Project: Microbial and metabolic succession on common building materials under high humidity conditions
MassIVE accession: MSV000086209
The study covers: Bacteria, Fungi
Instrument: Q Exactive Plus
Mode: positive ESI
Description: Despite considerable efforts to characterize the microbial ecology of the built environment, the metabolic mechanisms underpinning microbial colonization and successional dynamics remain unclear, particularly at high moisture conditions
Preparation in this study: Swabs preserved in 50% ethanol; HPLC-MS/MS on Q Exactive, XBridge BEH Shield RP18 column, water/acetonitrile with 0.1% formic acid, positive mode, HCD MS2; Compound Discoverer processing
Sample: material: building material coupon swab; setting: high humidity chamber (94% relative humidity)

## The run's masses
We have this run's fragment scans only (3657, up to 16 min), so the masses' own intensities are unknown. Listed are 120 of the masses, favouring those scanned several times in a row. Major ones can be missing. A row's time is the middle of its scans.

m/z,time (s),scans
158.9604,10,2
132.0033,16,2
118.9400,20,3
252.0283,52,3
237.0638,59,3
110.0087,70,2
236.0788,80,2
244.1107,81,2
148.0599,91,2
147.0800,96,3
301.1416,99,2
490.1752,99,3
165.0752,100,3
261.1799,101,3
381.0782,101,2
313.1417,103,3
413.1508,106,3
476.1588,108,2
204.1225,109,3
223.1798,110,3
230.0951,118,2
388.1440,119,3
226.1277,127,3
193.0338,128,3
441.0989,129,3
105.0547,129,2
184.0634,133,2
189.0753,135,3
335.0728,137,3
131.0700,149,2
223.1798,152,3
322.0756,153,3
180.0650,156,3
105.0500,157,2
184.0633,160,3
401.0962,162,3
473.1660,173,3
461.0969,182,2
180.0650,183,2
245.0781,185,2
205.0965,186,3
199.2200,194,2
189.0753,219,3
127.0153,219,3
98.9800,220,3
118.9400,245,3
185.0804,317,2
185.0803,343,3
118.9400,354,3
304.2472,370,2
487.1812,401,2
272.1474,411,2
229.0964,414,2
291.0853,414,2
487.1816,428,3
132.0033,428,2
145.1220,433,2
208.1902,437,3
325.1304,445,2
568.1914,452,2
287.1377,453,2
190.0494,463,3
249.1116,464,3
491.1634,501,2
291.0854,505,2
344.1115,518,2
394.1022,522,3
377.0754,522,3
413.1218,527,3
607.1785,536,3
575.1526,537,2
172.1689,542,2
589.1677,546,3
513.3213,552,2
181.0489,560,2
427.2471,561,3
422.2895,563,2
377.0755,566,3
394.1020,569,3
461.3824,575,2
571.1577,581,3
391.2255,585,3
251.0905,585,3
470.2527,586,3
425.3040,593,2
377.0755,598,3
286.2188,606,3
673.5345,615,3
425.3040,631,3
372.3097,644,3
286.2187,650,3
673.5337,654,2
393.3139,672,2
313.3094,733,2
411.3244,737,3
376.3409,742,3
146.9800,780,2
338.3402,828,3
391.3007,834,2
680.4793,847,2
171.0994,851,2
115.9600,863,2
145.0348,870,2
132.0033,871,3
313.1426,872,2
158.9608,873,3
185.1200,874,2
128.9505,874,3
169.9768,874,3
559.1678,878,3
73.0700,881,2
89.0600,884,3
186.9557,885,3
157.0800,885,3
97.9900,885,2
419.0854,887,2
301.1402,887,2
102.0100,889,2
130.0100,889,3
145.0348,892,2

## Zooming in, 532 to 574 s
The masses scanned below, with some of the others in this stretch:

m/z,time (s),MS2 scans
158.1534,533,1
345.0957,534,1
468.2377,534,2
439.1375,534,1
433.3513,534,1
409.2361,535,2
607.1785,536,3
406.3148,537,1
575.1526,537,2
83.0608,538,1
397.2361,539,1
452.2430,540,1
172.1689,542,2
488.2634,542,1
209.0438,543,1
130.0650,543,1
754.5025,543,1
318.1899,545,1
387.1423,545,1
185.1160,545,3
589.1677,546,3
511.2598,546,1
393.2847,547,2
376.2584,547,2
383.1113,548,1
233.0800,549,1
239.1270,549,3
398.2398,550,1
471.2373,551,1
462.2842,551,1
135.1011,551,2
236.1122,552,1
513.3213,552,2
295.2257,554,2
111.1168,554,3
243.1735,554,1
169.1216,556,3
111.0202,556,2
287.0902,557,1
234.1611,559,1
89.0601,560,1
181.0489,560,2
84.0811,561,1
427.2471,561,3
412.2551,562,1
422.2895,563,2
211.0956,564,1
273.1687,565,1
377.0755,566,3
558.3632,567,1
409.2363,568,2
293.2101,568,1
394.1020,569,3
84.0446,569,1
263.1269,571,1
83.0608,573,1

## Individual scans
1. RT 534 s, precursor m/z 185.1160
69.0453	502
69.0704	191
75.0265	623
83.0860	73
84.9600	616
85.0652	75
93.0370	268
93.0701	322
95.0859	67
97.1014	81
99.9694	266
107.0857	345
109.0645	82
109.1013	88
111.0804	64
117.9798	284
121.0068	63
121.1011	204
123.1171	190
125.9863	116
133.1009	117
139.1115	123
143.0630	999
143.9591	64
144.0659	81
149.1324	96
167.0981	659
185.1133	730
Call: Precursor loses CH2O2 to 139.1115, CH2O2 + H2O to 121.1011. Low-mass fragments fit 133.1009 C10H13+, 123.1171 C9H15+, 121.1011 C9H13+, 111.0804 C7H11O+, 109.1013 C8H13+, 107.0857 C8H11+, 97.1014 C7H13+, 95.0859 C7H11+, 93.0701 C7H9+, 85.0652 C5H9O+, 83.0860 C6H11+, 69.0704 C5H9+.

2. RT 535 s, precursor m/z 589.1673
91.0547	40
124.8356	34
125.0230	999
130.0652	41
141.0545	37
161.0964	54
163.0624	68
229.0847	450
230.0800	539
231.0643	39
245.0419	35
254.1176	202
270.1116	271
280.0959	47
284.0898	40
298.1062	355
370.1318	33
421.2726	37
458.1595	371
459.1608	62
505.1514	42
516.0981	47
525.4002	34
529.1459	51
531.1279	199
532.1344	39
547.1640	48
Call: Tentative composition C32H29O11+. This scan alone may not settle the call.

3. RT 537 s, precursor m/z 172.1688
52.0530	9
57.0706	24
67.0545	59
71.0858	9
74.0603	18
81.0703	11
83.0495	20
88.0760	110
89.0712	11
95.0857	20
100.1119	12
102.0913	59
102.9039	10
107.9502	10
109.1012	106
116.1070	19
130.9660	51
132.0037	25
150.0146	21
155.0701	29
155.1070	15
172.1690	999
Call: Likely formula C10H21NO ([M+H]+, ion C10H22NO+). Estimated probability 0.93.
Chance of each structure for C10H21NO [M+H]+:
- Decanamide, CCCCCCCCCC(N)=O (0.19)
- N,N-Dimethyloctanamide, CCCCCCCC(=O)N(C)C (0.08)
- other (0.73)
Assigned peaks:
- m/z 57.0706 C4H9+
- m/z 67.0545 C5H7+
- m/z 71.0858 C5H11+
- m/z 74.0603 C3H8NO+
- m/z 81.0703 C6H9+
- m/z 83.0495 C5H7O+
- m/z 88.0760 C4H10NO+
- m/z 95.0857 C7H11+
- m/z 100.1119 C6H14N+
- m/z 102.0913 C5H12NO+
- m/z 109.1012 C8H13+
- m/z 116.1070 C6H14NO+
- m/z 172.1690 C10H22NO+ (precursor)

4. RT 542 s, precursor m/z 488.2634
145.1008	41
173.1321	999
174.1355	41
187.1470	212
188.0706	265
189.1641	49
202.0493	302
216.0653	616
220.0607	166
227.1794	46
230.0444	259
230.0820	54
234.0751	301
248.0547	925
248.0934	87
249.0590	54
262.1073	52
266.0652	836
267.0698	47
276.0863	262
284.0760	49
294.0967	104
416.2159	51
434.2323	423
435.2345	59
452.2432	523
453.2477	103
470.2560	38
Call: Likely formula C27H37NO7 ([M+H]+, ion C27H38NO7+). Estimated probability 0.98.
Assigned peaks:
- m/z 145.1008 C11H13+
- m/z 173.1321 C13H17+
- m/z 187.1470 C14H19+
- m/z 188.0706 C11H10NO2+
- m/z 189.1641 C14H21+
- m/z 202.0493 C11H8NO3+
- m/z 216.0653 C12H10NO3+
- m/z 220.0607 C11H10NO4+
- m/z 227.1794 C17H23+
- m/z 230.0444 C12H8NO4+
- m/z 230.0820 C13H12NO3+
- m/z 234.0751 C12H12NO4+
- m/z 248.0547 C12H10NO5+
- m/z 262.1073 C14H16NO4+
- m/z 266.0652 C12H12NO6+
- m/z 276.0863 C14H14NO5+
- m/z 284.0760 C12H14NO7+
- m/z 294.0967 C14H16NO6+
- m/z 434.2323 C27H32NO4+
- m/z 452.2432 C27H34NO5+

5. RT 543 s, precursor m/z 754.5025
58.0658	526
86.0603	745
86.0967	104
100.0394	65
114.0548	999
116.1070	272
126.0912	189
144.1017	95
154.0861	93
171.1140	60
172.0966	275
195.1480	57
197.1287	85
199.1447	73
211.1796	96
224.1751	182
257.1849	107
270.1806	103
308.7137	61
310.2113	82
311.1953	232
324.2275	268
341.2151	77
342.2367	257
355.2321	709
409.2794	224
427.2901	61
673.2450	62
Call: Likely formula C37H67N7O9 ([M+H]+, ion C37H68N7O9+). Estimated probability 0.99.
Assigned peaks:
- m/z 58.0658 C3H8N+
- m/z 86.0603 C4H8NO+
- m/z 86.0967 C5H12N+
- m/z 100.0394 C4H6NO2+
- m/z 114.0548 C5H8NO2+
- m/z 116.1070 C6H14NO+
- m/z 126.0912 C7H12NO+
- m/z 144.1017 C7H14NO2+
- m/z 154.0861 C8H12NO2+
- m/z 172.0966 C8H14NO3+
- m/z 197.1287 C10H17N2O2+
- m/z 199.1447 C10H19N2O2+
- m/z 211.1796 C12H23N2O+
- m/z 224.1751 C12H22N3O+
- m/z 257.1849 C13H25N2O3+
- m/z 270.1806 C13H24N3O3+
- m/z 310.2113 C16H28N3O3+
- m/z 311.1953 C16H27N2O4+
- m/z 324.2275 C17H30N3O3+

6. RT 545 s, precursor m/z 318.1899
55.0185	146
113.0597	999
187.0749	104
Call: Likely formula C15H24O6 ([M+NH4]+, ion C15H28NO6+). Estimated probability 0.90.
Chance of each structure for C15H24O6 [M+NH4]+:
- 2-[2-(2-prop-2-enoyloxypropoxy)propoxy]propyl prop-2-enoate, C=CC(=O)OCC(C)OCC(C)OCC(C)OC(=O)C=C (0.23)
- C=CC(=O)OCC(C)OCC(C)OC(C)COC(=O)C=C (0.17)
- C=CC(=O)OC(C)COCC(C)OCC(C)OC(=O)C=C (0.10)
- 3-[3-(3-prop-2-enoyloxypropoxy)propoxy]propyl prop-2-enoate, C=CC(=O)OCCCOCCCOCCCOC(=O)C=C (0.04)
- other (0.46)
Assigned peaks:
- m/z 55.0185 C3H3O+
- m/z 113.0597 C6H9O2+
- m/z 187.0749 C12H11O2+

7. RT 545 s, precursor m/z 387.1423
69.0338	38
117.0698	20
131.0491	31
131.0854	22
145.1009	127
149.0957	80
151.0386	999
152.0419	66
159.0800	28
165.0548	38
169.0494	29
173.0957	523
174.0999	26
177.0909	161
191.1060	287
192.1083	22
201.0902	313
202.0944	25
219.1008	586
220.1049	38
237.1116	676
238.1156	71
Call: Likely formula C21H22O7 ([M+H]+, ion C21H23O7+). Estimated probability 0.97.
Chance of each structure for C21H22O7 [M+H]+:
- CC=CC1=CC2=C(CO1)C(OC(=O)c1c(C)cc(O)cc1O)C(C)(O)C(=O)C2 (0.25)
- other (0.75)
Assigned peaks:
- m/z 145.1009 C11H13+
- m/z 149.0957 C10H13O+
- m/z 151.0386 C8H7O3+
- m/z 173.0957 C12H13O+
- m/z 177.0909 C11H13O2+
- m/z 191.1060 C12H15O2+
- m/z 201.0902 C13H13O2+
- m/z 219.1008 C13H15O3+
- m/z 237.1116 C13H17O4+

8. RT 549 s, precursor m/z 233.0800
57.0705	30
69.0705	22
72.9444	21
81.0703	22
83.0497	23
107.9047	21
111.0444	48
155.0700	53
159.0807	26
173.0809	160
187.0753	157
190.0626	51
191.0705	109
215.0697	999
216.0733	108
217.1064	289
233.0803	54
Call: The ion is C13H13O4+. Estimated probability 0.98.
Assigned peaks:
- m/z 111.0444 C6H7O2+
- m/z 187.0753 C12H11O2+
- m/z 191.0705 C11H11O3+
- m/z 215.0697 C13H11O3+
- m/z 233.0803 C13H13O4+ (precursor)

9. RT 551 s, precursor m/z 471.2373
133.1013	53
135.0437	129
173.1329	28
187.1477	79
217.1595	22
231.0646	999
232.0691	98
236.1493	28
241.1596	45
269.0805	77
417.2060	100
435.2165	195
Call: Likely formula C27H34O7 ([M+H]+, ion C27H35O7+). Estimated probability 0.99. Likely class: Naphthopyrans.
Chance of each structure for C27H34O7 [M+H]+:
- Arigsugacin I, COc1ccc(-c2cc3c(c(=O)o2)CC2(O)C(C)(CCC4(O)C(C)(C)C(O)CCC24C)O3)cc1 (0.06)
- COc1ccc(-c2cc3c(c(=O)o2)C(O)C2C(C)(CCC4(O)C(C)(C)C(O)CCC24C)O3)cc1 (in silico) (0.04)
- other (0.90)
Assigned peaks:
- m/z 133.1013 C10H13+
- m/z 135.0437 C8H7O2+
- m/z 187.1477 C14H19+
- m/z 231.0646 C13H11O4+
- m/z 241.1596 C17H21O+
- m/z 269.0805 C16H13O4+
- m/z 417.2060 C27H29O4+
- m/z 435.2165 C27H31O5+

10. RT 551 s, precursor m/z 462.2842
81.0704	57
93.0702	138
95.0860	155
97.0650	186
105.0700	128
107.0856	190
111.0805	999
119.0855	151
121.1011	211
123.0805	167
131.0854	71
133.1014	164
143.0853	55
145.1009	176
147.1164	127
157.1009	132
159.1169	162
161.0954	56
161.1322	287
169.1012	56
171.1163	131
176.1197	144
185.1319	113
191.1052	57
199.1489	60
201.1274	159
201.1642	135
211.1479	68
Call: Tentative composition C26H40NO6+. Estimated probability 0.83.
Assigned peaks:
- m/z 81.0704 C6H9+
- m/z 93.0702 C7H9+
- m/z 95.0860 C7H11+
- m/z 97.0650 C6H9O+
- m/z 105.0700 C8H9+
- m/z 107.0856 C8H11+
- m/z 111.0805 C7H11O+
- m/z 119.0855 C9H11+
- m/z 121.1011 C9H13+
- m/z 123.0805 C8H11O+
- m/z 131.0854 C10H11+
- m/z 133.1014 C10H13+
- m/z 143.0853 C11H11+
- m/z 145.1009 C11H13+
- m/z 147.1164 C11H15+
- m/z 157.1009 C12H13+
- m/z 159.1169 C12H15+
- m/z 161.0954 C11H13O+
- m/z 161.1322 C12H17+
- m/z 169.1012 C13H13+
- m/z 171.1163 C13H15+
- m/z 176.1197 C12H16O+•
- m/z 185.1319 C14H17+
- m/z 199.1489 C15H19+
- m/z 201.1274 C14H17O+
- m/z 201.1642 C15H21+
- m/z 211.1479 C16H19+

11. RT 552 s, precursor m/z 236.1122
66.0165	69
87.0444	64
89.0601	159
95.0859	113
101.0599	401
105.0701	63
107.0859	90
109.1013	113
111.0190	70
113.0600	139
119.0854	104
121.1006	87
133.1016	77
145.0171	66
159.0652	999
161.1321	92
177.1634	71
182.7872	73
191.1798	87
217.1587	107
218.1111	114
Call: Likely formula C9H14O6 ([M+NH4]+, ion C9H18NO6+). Estimated probability 0.94.
Chance of each structure for C9H14O6 [M+NH4]+:
- 1,1-diacetyloxypropan-2-yl acetate, CC(=O)OC(C)C(OC(C)=O)OC(C)=O (0.23)
- triacetin, CC(=O)OCC(COC(C)=O)OC(C)=O (0.22)
- other (0.55)
Assigned peaks:
- m/z 87.0444 C4H7O2+
- m/z 89.0601 C4H9O2+
- m/z 95.0859 C7H11+
- m/z 101.0599 C5H9O2+
- m/z 105.0701 C8H9+
- m/z 107.0859 C8H11+
- m/z 109.1013 C8H13+
- m/z 113.0600 C6H9O2+
- m/z 159.0652 C7H11O4+

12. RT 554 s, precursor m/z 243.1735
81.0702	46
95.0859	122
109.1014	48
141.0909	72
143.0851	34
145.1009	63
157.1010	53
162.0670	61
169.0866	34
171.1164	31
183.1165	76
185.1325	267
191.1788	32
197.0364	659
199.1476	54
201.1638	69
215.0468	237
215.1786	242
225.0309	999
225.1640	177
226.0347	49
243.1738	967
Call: Tentative composition C17H23O+.

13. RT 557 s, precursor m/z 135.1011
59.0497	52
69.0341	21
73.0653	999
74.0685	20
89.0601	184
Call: The ion is C6H15O3+. Estimated probability 1.00.
Assigned peaks:
- m/z 59.0497 C3H7O+
- m/z 73.0653 C4H9O+
- m/z 89.0601 C4H9O2+

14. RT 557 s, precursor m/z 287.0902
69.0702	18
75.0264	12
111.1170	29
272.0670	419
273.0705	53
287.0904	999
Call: Likely formula C16H14O5 ([M+H]+, ion C16H15O5+). Estimated probability 0.99.
Assigned peaks:
- m/z 69.0702 C5H9+
- m/z 272.0670 C15H12O5+•
- m/z 287.0904 C16H15O5+ (precursor)

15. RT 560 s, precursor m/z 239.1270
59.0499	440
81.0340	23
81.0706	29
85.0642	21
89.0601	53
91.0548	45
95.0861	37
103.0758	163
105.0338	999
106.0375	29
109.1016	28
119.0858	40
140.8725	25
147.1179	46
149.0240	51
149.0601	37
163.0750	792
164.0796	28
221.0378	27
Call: Likely formula C13H18O4 ([M+H]+, ion C13H19O4+). Estimated probability 0.99.
Chance of each structure for C13H18O4 [M+H]+:
- 2-[2-(2-methoxyethoxy)ethoxy]-1-phenylethanone, COCCOCCOCC(=O)c1ccccc1 (0.14)
- 1-(2-hydroxypropoxy)propan-2-yl benzoate, CC(O)COCC(C)OC(=O)c1ccccc1 (0.09)
- other (0.77)
Assigned peaks:
- m/z 59.0499 C3H7O+
- m/z 89.0601 C4H9O2+
- m/z 91.0548 C7H7+
- m/z 103.0758 C5H11O2+
- m/z 105.0338 C7H5O+
- m/z 119.0858 C9H11+
- m/z 163.0750 C10H11O2+

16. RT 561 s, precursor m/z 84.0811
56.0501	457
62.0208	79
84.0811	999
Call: The ion is C5H10N+. Estimated probability 1.00.
Chance of each structure for C5H9N [M+H]+:
- Pentanenitrile, CCCCC#N (0.10)
- 2-Methylbutyronitrile, CCC(C)C#N (0.05)
- other (0.85)
Assigned peaks:
- m/z 56.0501 C3H6N+
- m/z 84.0811 C5H10N+ (precursor)

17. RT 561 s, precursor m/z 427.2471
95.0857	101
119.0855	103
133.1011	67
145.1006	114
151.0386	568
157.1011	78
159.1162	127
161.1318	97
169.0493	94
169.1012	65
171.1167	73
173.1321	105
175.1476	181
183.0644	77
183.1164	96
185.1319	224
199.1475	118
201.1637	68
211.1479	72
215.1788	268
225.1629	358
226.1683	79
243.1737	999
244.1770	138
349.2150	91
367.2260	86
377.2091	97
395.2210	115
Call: The ion is C26H35O5+. Estimated probability 0.99.
Assigned peaks:
- m/z 95.0857 C7H11+
- m/z 119.0855 C9H11+
- m/z 133.1011 C10H13+
- m/z 145.1006 C11H13+
- m/z 151.0386 C8H7O3+
- m/z 157.1011 C12H13+
- m/z 159.1162 C12H15+
- m/z 161.1318 C12H17+
- m/z 169.0493 C8H9O4+
- m/z 169.1012 C13H13+
- m/z 171.1167 C13H15+
- m/z 173.1321 C13H17+
- m/z 175.1476 C13H19+
- m/z 183.0644 C9H11O4+
- m/z 183.1164 C14H15+
- m/z 185.1319 C14H17+
- m/z 199.1475 C15H19+
- m/z 201.1637 C15H21+
- m/z 211.1479 C16H19+
- m/z 215.1788 C16H23+
- m/z 225.1629 C17H21+
- m/z 243.1737 C17H23O+
- m/z 349.2150 C24H29O2+
- m/z 367.2260 C24H31O3+
- m/z 377.2091 C25H29O3+
- m/z 395.2210 C25H31O4+

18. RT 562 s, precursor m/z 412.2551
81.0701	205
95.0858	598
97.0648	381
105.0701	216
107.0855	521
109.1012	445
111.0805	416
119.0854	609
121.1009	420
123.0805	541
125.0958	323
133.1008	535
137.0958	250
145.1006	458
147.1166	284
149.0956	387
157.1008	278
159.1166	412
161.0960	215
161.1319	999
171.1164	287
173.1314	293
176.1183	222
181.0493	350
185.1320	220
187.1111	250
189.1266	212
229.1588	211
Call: Low-mass fragments fit 171.1164 C13H15+, 161.1319 C12H17+, 159.1166 C12H15+, 157.1008 C12H13+, 147.1166 C11H15+, 145.1006 C11H13+, 133.1008 C10H13+, 123.0805 C8H11O+, 121.1009 C9H13+, 119.0854 C9H11+, 111.0805 C7H11O+, 109.1012 C8H13+, 107.0855 C8H11+, 105.0701 C8H9+, 97.0648 C6H9O+, 95.0858 C7H11+, 81.0701 C6H9+.

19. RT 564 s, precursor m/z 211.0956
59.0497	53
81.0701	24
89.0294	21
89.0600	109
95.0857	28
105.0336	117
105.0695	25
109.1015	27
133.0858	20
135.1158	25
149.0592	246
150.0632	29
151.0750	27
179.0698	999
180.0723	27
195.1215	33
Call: Likely formula C11H14O4 ([M+H]+, ion C11H15O4+). Estimated probability 0.98. Likely class: Benzene and substituted derivatives.
Assigned peaks:
- m/z 59.0497 C3H7O+
- m/z 89.0600 C4H9O2+
- m/z 105.0336 C7H5O+
- m/z 149.0592 C9H9O2+
- m/z 179.0698 C10H11O3+

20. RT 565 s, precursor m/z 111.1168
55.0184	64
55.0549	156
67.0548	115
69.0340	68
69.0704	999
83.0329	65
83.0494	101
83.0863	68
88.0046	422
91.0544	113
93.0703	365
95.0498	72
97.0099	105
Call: The ion is C8H15+. Estimated probability 1.00.
Assigned peaks:
- m/z 55.0549 C4H7+
- m/z 67.0548 C5H7+
- m/z 69.0704 C5H9+
- m/z 83.0863 C6H11+

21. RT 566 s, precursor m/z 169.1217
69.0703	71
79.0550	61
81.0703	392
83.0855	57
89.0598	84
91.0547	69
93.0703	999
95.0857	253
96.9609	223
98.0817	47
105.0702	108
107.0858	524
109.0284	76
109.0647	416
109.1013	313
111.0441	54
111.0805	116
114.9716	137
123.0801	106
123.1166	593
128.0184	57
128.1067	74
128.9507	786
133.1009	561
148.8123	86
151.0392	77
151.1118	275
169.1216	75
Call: Likely formula C10H16O2 ([M+H]+, ion C10H17O2+). Estimated probability 0.96.
Assigned peaks:
- m/z 69.0703 C5H9+
- m/z 79.0550 C6H7+
- m/z 81.0703 C6H9+
- m/z 83.0855 C6H11+
- m/z 91.0547 C7H7+
- m/z 93.0703 C7H9+
- m/z 95.0857 C7H11+
- m/z 105.0702 C8H9+
- m/z 107.0858 C8H11+
- m/z 109.0647 C7H9O+
- m/z 109.1013 C8H13+
- m/z 111.0441 C6H7O2+
- m/z 111.0805 C7H11O+
- m/z 123.0801 C8H11O+
- m/z 123.1166 C9H15+
- m/z 133.1009 C10H13+
- m/z 151.1118 C10H15O+
- m/z 169.1216 C10H17O2+ (precursor)

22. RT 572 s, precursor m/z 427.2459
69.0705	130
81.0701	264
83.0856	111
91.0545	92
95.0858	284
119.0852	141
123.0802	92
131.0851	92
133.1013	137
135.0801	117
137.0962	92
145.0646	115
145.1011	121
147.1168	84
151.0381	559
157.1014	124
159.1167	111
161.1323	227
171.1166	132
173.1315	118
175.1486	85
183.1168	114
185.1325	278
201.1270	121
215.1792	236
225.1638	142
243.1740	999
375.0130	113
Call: The ion is C26H35O5+. Estimated probability 0.99.
Assigned peaks:
- m/z 69.0705 C5H9+
- m/z 81.0701 C6H9+
- m/z 83.0856 C6H11+
- m/z 91.0545 C7H7+
- m/z 95.0858 C7H11+
- m/z 119.0852 C9H11+
- m/z 123.0802 C8H11O+
- m/z 131.0851 C10H11+
- m/z 133.1013 C10H13+
- m/z 135.0801 C9H11O+
- m/z 137.0962 C9H13O+
- m/z 145.0646 C10H9O+
- m/z 145.1011 C11H13+
- m/z 147.1168 C11H15+
- m/z 151.0381 C8H7O3+
- m/z 157.1014 C12H13+
- m/z 159.1167 C12H15+
- m/z 161.1323 C12H17+
- m/z 171.1166 C13H15+
- m/z 173.1315 C13H17+
- m/z 175.1486 C13H19+
- m/z 183.1168 C14H15+
- m/z 185.1325 C14H17+
- m/z 201.1270 C14H17O+
- m/z 215.1792 C16H23+
- m/z 225.1638 C17H21+
- m/z 243.1740 C17H23O+

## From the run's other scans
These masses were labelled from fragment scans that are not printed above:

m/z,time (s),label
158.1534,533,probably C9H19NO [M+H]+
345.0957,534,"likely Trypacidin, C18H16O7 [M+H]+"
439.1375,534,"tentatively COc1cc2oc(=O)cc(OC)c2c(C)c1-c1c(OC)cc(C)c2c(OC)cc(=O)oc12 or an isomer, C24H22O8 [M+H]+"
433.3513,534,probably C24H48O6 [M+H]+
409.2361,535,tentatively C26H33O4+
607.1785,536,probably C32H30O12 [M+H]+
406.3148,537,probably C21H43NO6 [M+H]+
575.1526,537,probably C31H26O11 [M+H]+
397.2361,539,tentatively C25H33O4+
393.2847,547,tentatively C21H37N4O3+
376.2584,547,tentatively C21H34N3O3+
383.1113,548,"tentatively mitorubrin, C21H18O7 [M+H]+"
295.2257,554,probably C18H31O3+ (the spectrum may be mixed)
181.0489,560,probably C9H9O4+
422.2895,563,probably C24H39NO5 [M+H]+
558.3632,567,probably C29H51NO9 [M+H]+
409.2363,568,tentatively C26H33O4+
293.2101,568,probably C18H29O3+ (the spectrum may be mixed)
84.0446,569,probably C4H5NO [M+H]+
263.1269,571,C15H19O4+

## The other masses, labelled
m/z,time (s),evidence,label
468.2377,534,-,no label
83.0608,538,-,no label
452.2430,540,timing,probably [M+H-2H2O]+ of the molecule that gives 488.2634 (C27H37NO7)
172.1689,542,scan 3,probably C10H21NO [M+H]+
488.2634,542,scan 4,probably C27H37NO7 [M+H]+
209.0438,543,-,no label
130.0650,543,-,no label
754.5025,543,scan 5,probably C37H67N7O9 [M+H]+
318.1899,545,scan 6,probably C15H24O6 [M+NH4]+
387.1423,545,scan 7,probably C21H22O7 [M+H]+
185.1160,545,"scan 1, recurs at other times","no label (perhaps background, or a peak's tail)"
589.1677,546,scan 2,tentatively C32H29O11+
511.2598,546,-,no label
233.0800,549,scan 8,C13H13O4+
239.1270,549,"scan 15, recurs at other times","probably C13H18O4 [M+H]+ (perhaps background, or a peak's tail)"
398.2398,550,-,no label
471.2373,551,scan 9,probably C27H34O7 [M+H]+
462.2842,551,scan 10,tentatively C26H40NO6+
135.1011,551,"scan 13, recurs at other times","C6H15O3+ (perhaps background, or a peak's tail)"
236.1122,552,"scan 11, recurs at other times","probably C9H14O6 [M+NH4]+ (perhaps background, or a peak's tail)"
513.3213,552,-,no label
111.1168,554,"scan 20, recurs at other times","C8H15+ (perhaps background, or a peak's tail)"
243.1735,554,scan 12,tentatively C17H23O+
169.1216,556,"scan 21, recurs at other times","probably C10H16O2 [M+H]+ (perhaps background, or a peak's tail)"
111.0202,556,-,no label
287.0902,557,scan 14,probably C16H14O5 [M+H]+
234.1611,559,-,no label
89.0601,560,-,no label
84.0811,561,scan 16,C5H10N+
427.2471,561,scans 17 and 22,C26H35O5+
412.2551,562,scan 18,no label
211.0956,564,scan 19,probably C11H14O4 [M+H]+
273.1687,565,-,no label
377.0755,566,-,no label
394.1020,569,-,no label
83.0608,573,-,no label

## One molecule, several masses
- At 542 s, 2 masses probably come from one molecule, C27H37NO7: 488.2634 [M+H]+ and 452.2430 [M+H-2H2O]+.